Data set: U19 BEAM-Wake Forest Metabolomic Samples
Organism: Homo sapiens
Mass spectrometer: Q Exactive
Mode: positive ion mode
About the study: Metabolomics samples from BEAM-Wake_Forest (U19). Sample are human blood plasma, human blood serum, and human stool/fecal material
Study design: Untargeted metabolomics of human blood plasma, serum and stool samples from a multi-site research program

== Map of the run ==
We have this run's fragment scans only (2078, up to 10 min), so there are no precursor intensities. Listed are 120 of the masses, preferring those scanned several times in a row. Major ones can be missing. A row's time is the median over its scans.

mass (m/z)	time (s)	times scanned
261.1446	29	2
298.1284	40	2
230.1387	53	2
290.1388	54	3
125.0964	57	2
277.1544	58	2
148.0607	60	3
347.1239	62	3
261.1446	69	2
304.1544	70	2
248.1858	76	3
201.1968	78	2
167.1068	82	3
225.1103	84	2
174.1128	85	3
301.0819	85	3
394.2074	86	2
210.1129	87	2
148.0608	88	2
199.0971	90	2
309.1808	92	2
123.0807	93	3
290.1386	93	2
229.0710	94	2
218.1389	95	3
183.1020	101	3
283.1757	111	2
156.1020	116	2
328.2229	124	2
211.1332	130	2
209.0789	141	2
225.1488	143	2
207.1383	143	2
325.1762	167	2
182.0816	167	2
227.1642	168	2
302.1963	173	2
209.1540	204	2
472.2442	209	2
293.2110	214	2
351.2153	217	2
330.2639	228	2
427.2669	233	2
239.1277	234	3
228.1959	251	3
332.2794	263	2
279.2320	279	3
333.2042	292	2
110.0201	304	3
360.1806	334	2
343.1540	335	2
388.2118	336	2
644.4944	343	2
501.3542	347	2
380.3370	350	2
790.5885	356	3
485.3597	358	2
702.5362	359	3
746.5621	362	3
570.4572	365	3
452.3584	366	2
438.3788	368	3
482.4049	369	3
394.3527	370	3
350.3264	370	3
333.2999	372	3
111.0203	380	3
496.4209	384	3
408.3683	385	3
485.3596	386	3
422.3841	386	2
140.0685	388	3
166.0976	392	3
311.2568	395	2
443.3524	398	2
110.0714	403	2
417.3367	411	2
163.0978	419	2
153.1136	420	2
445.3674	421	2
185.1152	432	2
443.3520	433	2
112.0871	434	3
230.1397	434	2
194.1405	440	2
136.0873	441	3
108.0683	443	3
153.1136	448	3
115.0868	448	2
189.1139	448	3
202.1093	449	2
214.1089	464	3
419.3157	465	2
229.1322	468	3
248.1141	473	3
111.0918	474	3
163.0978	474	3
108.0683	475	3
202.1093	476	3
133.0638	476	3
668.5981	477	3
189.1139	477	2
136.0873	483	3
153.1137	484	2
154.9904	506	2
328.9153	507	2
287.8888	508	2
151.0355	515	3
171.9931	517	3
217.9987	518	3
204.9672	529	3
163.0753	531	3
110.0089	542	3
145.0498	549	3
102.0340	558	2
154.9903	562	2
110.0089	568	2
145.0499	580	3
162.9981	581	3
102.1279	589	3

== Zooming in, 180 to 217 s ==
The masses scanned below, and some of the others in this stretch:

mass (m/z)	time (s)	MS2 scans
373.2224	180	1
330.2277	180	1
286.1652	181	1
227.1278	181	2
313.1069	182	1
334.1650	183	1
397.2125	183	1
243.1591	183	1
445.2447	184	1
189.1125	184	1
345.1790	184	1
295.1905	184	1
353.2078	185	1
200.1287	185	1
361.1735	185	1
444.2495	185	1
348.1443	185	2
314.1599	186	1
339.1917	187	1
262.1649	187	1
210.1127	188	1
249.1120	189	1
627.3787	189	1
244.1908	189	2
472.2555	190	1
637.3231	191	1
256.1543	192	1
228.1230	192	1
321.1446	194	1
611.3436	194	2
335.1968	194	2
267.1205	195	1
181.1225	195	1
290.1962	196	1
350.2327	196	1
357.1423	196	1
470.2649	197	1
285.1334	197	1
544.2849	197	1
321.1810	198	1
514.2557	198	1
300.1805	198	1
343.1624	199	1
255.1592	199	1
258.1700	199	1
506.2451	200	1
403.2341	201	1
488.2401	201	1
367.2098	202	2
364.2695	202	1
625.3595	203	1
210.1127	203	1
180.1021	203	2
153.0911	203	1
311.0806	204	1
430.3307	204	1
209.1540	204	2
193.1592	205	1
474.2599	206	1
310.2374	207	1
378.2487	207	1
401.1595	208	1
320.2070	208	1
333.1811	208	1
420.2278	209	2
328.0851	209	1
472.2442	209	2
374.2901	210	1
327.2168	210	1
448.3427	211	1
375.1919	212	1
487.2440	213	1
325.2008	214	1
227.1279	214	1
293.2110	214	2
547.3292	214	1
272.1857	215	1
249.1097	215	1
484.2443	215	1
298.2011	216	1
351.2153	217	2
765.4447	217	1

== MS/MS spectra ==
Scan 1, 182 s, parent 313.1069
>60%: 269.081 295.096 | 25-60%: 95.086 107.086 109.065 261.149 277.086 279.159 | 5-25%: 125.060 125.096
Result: The ion is C18H17O5+.
Assigned peaks:
- 295.096 C18H15O4+
- 277.086 C18H13O3+
- 269.081 C16H13O4+
- 125.060 C7H9O2+
- 109.065 C7H9O+
- 107.086 C8H11+
- 95.086 C7H11+

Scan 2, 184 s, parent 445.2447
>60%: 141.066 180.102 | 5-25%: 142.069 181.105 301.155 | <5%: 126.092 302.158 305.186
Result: Best ion formula, uncertain: C23H33N4O5+. A better scan would help confirm this.
Assigned peaks:
- 305.186 C17H25N2O3+
- 301.155 C17H21N2O3+
- 180.102 C10H14NO2+
- 141.066 C6H9N2O2+
- 126.092 C7H12NO+

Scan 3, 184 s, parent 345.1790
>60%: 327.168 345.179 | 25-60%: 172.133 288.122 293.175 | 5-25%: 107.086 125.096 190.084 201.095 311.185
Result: Precursor loses H2O to 327.168. Fragments with one fitting formula: 172.133 C9H18NO2+, 125.096 C8H13O+, 107.086 C8H11+. Candidate ion formulas, none certain: C17H26N2NaO4+ 0.10. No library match.

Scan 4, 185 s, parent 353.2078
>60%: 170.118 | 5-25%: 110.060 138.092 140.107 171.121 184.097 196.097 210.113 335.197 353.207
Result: Ion C18H29N2O5+, likely [M+H]+ of C18H28N2O5; structure open. A better scan would help confirm this.
Assigned peaks:
- 353.207 C18H29N2O5+ precursor
- 335.197 C18H27N2O4+
- 210.113 C11H16NO3+
- 196.097 C10H14NO3+
- 184.097 C9H14NO3+
- 170.118 C9H16NO2+
- 140.107 C8H14NO+
- 138.092 C8H12NO+
- 110.060 C6H8NO+

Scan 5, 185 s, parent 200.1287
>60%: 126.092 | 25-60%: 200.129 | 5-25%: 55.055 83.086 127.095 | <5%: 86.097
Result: Ion C10H18NO3+, likely [M+H]+ of C10H17NO3; structure open.
Assigned peaks:
- 200.129 C10H18NO3+ precursor
- 126.092 C7H12NO+
- 86.097 C5H12N+
- 83.086 C6H11+
- 55.055 C4H7+

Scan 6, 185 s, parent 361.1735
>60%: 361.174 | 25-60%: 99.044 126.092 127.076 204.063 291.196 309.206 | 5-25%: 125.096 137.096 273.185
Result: Fragments with one fitting formula: 137.096 C9H13O+, 127.076 C7H11O2+, 126.092 C7H12NO+, 125.096 C8H13O+, 99.044 C5H7O2+. No confident formula. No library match.

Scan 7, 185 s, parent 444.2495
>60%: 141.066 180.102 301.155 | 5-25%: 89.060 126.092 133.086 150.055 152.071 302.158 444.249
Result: Best ion formula, uncertain: C24H34N3O5+.
Assigned peaks:
- 444.249 C24H34N3O5+ precursor
- 301.155 C17H21N2O3+
- 180.102 C10H14NO2+
- 152.071 C8H10NO2+
- 150.055 C8H8NO2+
- 141.066 C6H9N2O2+
- 126.092 C7H12NO+
Possible structures for C24H30N2O5 [M+NH4]+ (probability):
- 14% N-boc-(d)-phenylalanyl-(l)-phenylalanine methyl ester, COC(=O)C(Cc1ccccc1)NC(=O)C(Cc1ccccc1)NC(=O)OC(C)(C)C
- 5% COC(=O)C(Cc1ccccc1)NC(=O)C(CC(C)C)NC(=O)OCc1ccccc1
- 81% other

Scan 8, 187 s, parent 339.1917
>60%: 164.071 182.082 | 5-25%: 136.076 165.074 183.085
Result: Candidate ion formulas, none certain: C17H27N2O5+ 0.72. If C17H27N2O5+: fragment formulas: 182.082 C9H12NO3+, 164.071 C9H10NO2+, 136.076 C8H10NO+. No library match.

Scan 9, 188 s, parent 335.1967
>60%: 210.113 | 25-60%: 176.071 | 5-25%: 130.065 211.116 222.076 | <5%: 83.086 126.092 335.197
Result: Best ion formula, uncertain: C18H27N2O4+.
Assigned peaks:
- 335.197 C18H27N2O4+ precursor
- 222.076 C11H12NO4+
- 210.113 C11H16NO3+
- 176.071 C10H10NO2+
- 130.065 C9H8N+
- 126.092 C7H12NO+
- 83.086 C6H11+

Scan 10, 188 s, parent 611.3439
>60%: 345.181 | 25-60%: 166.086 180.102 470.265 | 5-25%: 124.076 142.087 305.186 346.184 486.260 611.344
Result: Ion C33H47N4O7+, likely [M+H]+ of C33H46N4O7; structure open.
Assigned peaks:
- 611.344 C33H47N4O7+ precursor
- 486.260 C26H36N3O6+
- 470.265 C26H36N3O5+
- 345.181 C19H25N2O4+
- 305.186 C17H25N2O3+
- 180.102 C10H14NO2+
- 166.086 C9H12NO2+
- 142.087 C7H12NO2+
- 124.076 C7H10NO+

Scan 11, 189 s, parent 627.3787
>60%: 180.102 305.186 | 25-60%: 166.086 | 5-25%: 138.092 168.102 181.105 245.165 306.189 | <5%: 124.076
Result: Fragments with one fitting formula: 138.092 C8H12NO+. Candidate ion formulas, none certain: C31H55N4O7S+ 0.32. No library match.

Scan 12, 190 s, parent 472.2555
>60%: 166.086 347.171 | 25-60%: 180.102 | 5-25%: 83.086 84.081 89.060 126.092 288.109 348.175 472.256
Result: Best ion formula, uncertain: C24H34N5O5+.
Assigned peaks:
- 472.256 C24H34N5O5+ precursor
- 347.171 C17H23N4O4+
- 288.109 C13H14N5O3+
- 180.102 C10H14NO2+
- 166.086 C9H12NO2+
- 126.092 C7H12NO+
- 84.081 C5H10N+
- 83.086 C6H11+

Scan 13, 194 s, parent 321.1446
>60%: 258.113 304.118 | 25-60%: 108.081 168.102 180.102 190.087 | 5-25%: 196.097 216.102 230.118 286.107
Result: The ion is C16H21N2O5+.
Assigned peaks:
- 304.118 C16H18NO5+
- 286.107 C16H16NO4+
- 258.113 C15H16NO3+
- 230.118 C14H16NO2+
- 216.102 C13H14NO2+
- 196.097 C10H14NO3+
- 190.087 C11H12NO2+
- 180.102 C10H14NO2+
- 168.102 C9H14NO2+
- 108.081 C7H10N+

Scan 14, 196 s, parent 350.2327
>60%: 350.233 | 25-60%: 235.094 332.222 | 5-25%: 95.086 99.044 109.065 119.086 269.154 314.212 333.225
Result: The ion is C20H32NO4+.
Assigned peaks:
- 350.233 C20H32NO4+ precursor
- 332.222 C20H30NO3+
- 314.212 C20H28NO2+
- 269.154 C18H21O2+
- 119.086 C9H11+
- 109.065 C7H9O+
- 99.044 C5H7O2+
- 95.086 C7H11+

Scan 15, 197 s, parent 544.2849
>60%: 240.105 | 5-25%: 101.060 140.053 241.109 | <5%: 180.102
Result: Fragments with one fitting formula: 101.060 C5H9O2+. Candidate ion formulas, none certain: C29H42N3O5S+ 0.16. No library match.

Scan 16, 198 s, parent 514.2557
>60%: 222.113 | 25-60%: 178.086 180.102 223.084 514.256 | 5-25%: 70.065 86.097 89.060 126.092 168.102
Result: Fragments with one fitting formula: 126.092 C7H12NO+, 89.060 C4H9O2+, 86.097 C5H12N+, 70.065 C4H8N+. Commonly read as 89.060 (polyethylene glycol unit), 70.065 (proline immonium), though other structures fit. Candidate ion formulas, none certain: C25H41NO8P+ 0.22; C27H36N3O7+ 0.12. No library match.

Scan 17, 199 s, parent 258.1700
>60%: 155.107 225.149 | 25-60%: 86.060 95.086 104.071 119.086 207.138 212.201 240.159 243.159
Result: The ion is C13H24NO4+.
Assigned peaks:
- 240.159 C13H22NO3+
- 155.107 C9H15O2+
- 119.086 C9H11+
- 104.071 C4H10NO2+
- 95.086 C7H11+
- 86.060 C4H8NO+

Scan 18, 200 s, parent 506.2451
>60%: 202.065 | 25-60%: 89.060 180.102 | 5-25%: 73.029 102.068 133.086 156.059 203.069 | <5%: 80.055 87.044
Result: Fragments with one fitting formula: 133.086 C6H13O3+, 89.060 C4H9O2+, 73.029 C3H5O2+. Commonly read as 89.060 (polyethylene glycol unit), though other structures fit. No confident formula. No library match.

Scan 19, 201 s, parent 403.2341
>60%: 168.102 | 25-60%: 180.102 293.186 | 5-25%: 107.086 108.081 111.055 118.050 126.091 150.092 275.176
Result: Best ion formula, uncertain: C21H31N4O4+.
Assigned peaks:
- 293.186 C16H25N2O3+
- 275.176 C16H23N2O2+
- 180.102 C10H14NO2+
- 168.102 C9H14NO2+
- 150.092 C9H12NO+
- 126.091 C7H12NO+
- 118.050 C4H8NO3+
- 111.055 C5H7N2O+
- 108.081 C7H10N+
- 107.086 C8H11+

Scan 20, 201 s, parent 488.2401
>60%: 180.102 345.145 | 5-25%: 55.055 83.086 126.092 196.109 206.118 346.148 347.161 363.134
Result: Best ion formula, uncertain: C25H34N3O7+.
Assigned peaks:
- 347.161 C18H23N2O5+
- 345.145 C18H21N2O5+
- 206.118 C12H16NO2+
- 196.109 C9H14N3O2+
- 180.102 C10H14NO2+
- 126.092 C7H12NO+
- 83.086 C6H11+
- 55.055 C4H7+

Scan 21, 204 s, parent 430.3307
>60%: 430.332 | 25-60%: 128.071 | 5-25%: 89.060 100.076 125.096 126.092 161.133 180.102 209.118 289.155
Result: Ion C27H44NO3+, likely [M+H]+ of C27H43NO3; structure open.
Assigned peaks:
- 430.332 C27H44NO3+ precursor
- 209.118 C12H17O3+
- 180.102 C10H14NO2+
- 161.133 C12H17+
- 128.071 C6H10NO2+
- 126.092 C7H12NO+
- 125.096 C8H13O+
- 100.076 C5H10NO+

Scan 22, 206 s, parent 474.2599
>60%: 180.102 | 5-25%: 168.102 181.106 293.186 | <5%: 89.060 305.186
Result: Candidate ion formulas, none certain: C25H36N3O6+ 0.37. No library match.

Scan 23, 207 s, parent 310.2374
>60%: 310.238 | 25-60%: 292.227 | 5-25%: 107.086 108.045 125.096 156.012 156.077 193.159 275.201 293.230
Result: The ion is C18H32NO3+.
Assigned peaks:
- 310.238 C18H32NO3+ precursor
- 292.227 C18H30NO2+
- 275.201 C18H27O2+
- 193.159 C13H21O+
- 125.096 C8H13O+
- 108.045 C6H6NO+
- 107.086 C8H11+

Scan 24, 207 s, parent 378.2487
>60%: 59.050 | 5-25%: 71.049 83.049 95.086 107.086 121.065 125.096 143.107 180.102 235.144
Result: Ion C18H36NO7+, likely [M+NH4]+ of C18H32O7; structure open.
Assigned peaks:
- 180.102 C10H14NO2+
- 143.107 C8H15O2+
- 125.096 C8H13O+
- 121.065 C8H9O+
- 107.086 C8H11+
- 95.086 C7H11+
- 83.049 C5H7O+
- 71.049 C4H7O+
- 59.050 C3H7O+

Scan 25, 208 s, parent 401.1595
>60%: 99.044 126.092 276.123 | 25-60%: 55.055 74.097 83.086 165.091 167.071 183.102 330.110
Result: Ion C22H25O7+, likely [M+H]+ of C22H24O7; structure open.
Assigned peaks:
- 330.110 C18H18O6+•
- 183.102 C10H15O3+
- 167.071 C9H11O3+
- 165.091 C10H13O2+
- 99.044 C5H7O2+
- 83.086 C6H11+
- 55.055 C4H7+

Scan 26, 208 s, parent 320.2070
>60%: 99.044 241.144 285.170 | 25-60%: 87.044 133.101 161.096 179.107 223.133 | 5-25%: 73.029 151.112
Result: Best ion formula, uncertain: C15H30NO6+.
Assigned peaks:
- 285.170 C15H25O5+
- 241.144 C13H21O4+
- 223.133 C13H19O3+
- 161.096 C11H13O+
- 151.112 C10H15O+
- 133.101 C10H13+
- 99.044 C5H7O2+
- 87.044 C4H7O2+
- 73.029 C3H5O2+

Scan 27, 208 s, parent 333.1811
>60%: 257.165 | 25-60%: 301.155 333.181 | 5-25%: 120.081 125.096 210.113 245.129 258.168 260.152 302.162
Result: Ion C18H25N2O4+, likely [M+H]+ of C18H24N2O4; structure open.
Assigned peaks:
- 333.181 C18H25N2O4+ precursor
- 302.162 C17H22N2O3+•
- 301.155 C17H21N2O3+
- 257.165 C16H21N2O+
- 245.129 C14H17N2O2+
- 210.113 C11H16NO3+
- 125.096 C8H13O+
- 120.081 C8H10N+

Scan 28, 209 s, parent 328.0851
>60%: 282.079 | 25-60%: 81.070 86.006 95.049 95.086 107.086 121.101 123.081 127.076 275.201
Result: Ion C14H18NO6S+, likely [M+H]+ of C14H17NO6S; structure open.
Assigned peaks:
- 282.079 C13H16NO4S+
- 127.076 C7H11O2+
- 123.081 C8H11O+
- 121.101 C9H13+
- 107.086 C8H11+
- 95.086 C7H11+
- 95.049 C6H7O+
- 86.006 C3H4NS+
- 81.070 C6H9+

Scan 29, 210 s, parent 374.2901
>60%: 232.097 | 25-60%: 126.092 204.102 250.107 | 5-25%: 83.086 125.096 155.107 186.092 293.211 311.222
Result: Best ion formula, uncertain: C20H40NO5+.
Assigned peaks:
- 311.222 C18H31O4+
- 293.211 C18H29O3+
- 155.107 C9H15O2+
- 125.096 C8H13O+
- 83.086 C6H11+

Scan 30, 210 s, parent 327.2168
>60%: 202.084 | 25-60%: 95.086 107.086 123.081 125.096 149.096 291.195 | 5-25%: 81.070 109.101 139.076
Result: Ion C18H31O5+, likely [M+H]+ of C18H30O5; structure open.
Assigned peaks:
- 291.195 C18H27O3+
- 149.096 C10H13O+
- 139.076 C8H11O2+
- 125.096 C8H13O+
- 123.081 C8H11O+
- 109.101 C8H13+
- 107.086 C8H11+
- 95.086 C7H11+
- 81.070 C6H9+

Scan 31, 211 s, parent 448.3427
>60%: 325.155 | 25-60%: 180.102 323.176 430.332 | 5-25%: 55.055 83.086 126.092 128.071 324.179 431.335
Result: Best ion formula, uncertain: C27H46NO4+. Much of the strong signal is not assigned to this ion.

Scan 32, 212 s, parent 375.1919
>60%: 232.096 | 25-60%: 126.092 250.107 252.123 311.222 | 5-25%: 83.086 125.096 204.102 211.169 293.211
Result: Fragments with one fitting formula: 126.092 C7H12NO+, 125.096 C8H13O+, 83.086 C6H11+. Candidate ion formulas, none certain: C20H27N2O5+ 0.44. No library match.

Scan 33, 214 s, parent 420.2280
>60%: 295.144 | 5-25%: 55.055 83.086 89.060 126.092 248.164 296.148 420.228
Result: Best ion formula, uncertain: C25H30N3O3+.
Assigned peaks:
- 420.228 C25H30N3O3+ precursor
- 295.144 C18H19N2O2+
- 248.164 C15H22NO2+
- 126.092 C7H12NO+
- 83.086 C6H11+
- 55.055 C4H7+

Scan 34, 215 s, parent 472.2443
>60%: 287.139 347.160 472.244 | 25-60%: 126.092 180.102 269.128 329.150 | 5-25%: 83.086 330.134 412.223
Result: Best ion formula, uncertain: C25H34N3O6+.
Assigned peaks:
- 472.244 C25H34N3O6+ precursor
- 412.223 C23H30N3O4+
- 347.160 C18H23N2O5+
- 330.134 C18H20NO5+
- 329.150 C18H21N2O4+
- 287.139 C16H19N2O3+
- 269.128 C16H17N2O2+
- 180.102 C10H14NO2+
- 126.092 C7H12NO+
- 83.086 C6H11+

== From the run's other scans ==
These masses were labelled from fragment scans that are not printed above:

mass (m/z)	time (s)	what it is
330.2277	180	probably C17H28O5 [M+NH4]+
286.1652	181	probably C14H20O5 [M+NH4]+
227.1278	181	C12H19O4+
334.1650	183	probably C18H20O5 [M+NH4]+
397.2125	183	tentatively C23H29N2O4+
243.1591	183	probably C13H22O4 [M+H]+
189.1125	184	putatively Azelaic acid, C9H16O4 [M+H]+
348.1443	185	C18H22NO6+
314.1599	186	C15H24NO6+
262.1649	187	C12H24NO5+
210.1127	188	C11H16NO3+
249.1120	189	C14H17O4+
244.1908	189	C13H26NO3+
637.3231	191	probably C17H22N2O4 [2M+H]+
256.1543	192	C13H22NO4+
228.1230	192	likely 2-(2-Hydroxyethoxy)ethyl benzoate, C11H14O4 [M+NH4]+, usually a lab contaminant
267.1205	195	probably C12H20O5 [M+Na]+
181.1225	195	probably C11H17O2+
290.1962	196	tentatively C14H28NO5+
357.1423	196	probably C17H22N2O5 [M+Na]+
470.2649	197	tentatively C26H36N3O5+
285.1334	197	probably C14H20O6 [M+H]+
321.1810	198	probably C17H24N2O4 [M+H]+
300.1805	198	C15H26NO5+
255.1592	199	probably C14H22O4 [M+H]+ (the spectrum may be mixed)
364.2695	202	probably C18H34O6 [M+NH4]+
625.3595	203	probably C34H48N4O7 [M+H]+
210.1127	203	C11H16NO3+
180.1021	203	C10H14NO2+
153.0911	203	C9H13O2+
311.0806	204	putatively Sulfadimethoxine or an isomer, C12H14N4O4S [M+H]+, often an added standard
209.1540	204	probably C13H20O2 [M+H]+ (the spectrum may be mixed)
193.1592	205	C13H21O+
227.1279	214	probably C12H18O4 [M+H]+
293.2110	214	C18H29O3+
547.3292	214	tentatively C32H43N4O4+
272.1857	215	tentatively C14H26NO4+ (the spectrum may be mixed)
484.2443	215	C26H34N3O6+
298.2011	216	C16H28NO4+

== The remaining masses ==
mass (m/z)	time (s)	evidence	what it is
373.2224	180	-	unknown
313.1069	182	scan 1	C18H17O5+
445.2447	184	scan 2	tentatively C23H33N4O5+
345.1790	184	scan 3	unknown
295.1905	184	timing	probably [M+H-H2O]+ of the molecule that gives 330.2277 (C17H28O5)
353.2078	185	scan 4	probably C18H28N2O5 [M+H]+
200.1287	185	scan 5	probably C10H17NO3 [M+H]+
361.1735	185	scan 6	unknown
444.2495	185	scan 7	tentatively C24H34N3O5+
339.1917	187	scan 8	unknown
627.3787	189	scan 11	unknown
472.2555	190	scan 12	tentatively C24H34N5O5+
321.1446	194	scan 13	C16H21N2O5+
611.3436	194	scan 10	probably C33H46N4O7 [M+H]+
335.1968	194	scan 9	tentatively C18H27N2O4+
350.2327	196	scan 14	C20H32NO4+
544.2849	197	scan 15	unknown
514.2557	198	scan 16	unknown
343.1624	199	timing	probably [M+Na]+ of the molecule that gives 321.1810 (C17H24N2O4)
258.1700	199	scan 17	C13H24NO4+
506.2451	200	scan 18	unknown
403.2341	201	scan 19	tentatively C21H31N4O4+
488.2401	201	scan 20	tentatively C25H34N3O7+
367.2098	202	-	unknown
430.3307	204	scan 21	probably C27H43NO3 [M+H]+
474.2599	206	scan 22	unknown
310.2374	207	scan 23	C18H32NO3+
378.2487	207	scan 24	probably C18H32O7 [M+NH4]+
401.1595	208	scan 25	probably C22H24O7 [M+H]+
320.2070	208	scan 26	tentatively C15H30NO6+
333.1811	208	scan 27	probably C18H24N2O4 [M+H]+
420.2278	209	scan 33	tentatively C25H30N3O3+
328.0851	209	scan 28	probably C14H17NO6S [M+H]+
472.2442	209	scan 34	tentatively C25H34N3O6+
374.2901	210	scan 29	tentatively C20H40NO5+
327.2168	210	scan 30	probably C18H30O5 [M+H]+
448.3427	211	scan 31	tentatively C27H46NO4+ (the spectrum may be mixed)
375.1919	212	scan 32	unknown
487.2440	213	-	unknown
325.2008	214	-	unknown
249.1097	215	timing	probably [M+Na]+ of the molecule that gives 227.1279 (C12H18O4)
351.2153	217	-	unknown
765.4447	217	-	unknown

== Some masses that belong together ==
- At 180 s, 2 masses probably come from one molecule, C17H28O5: 330.2277 [M+NH4]+ and 295.1905 [M+H-H2O]+.
- At 198 s, 2 masses probably come from one molecule, C17H24N2O4: 321.1810 [M+H]+ and 343.1624 [M+Na]+.
- At 214 s, 2 masses probably come from one molecule, C12H18O4: 227.1279 [M+H]+ and 249.1097 [M+Na]+.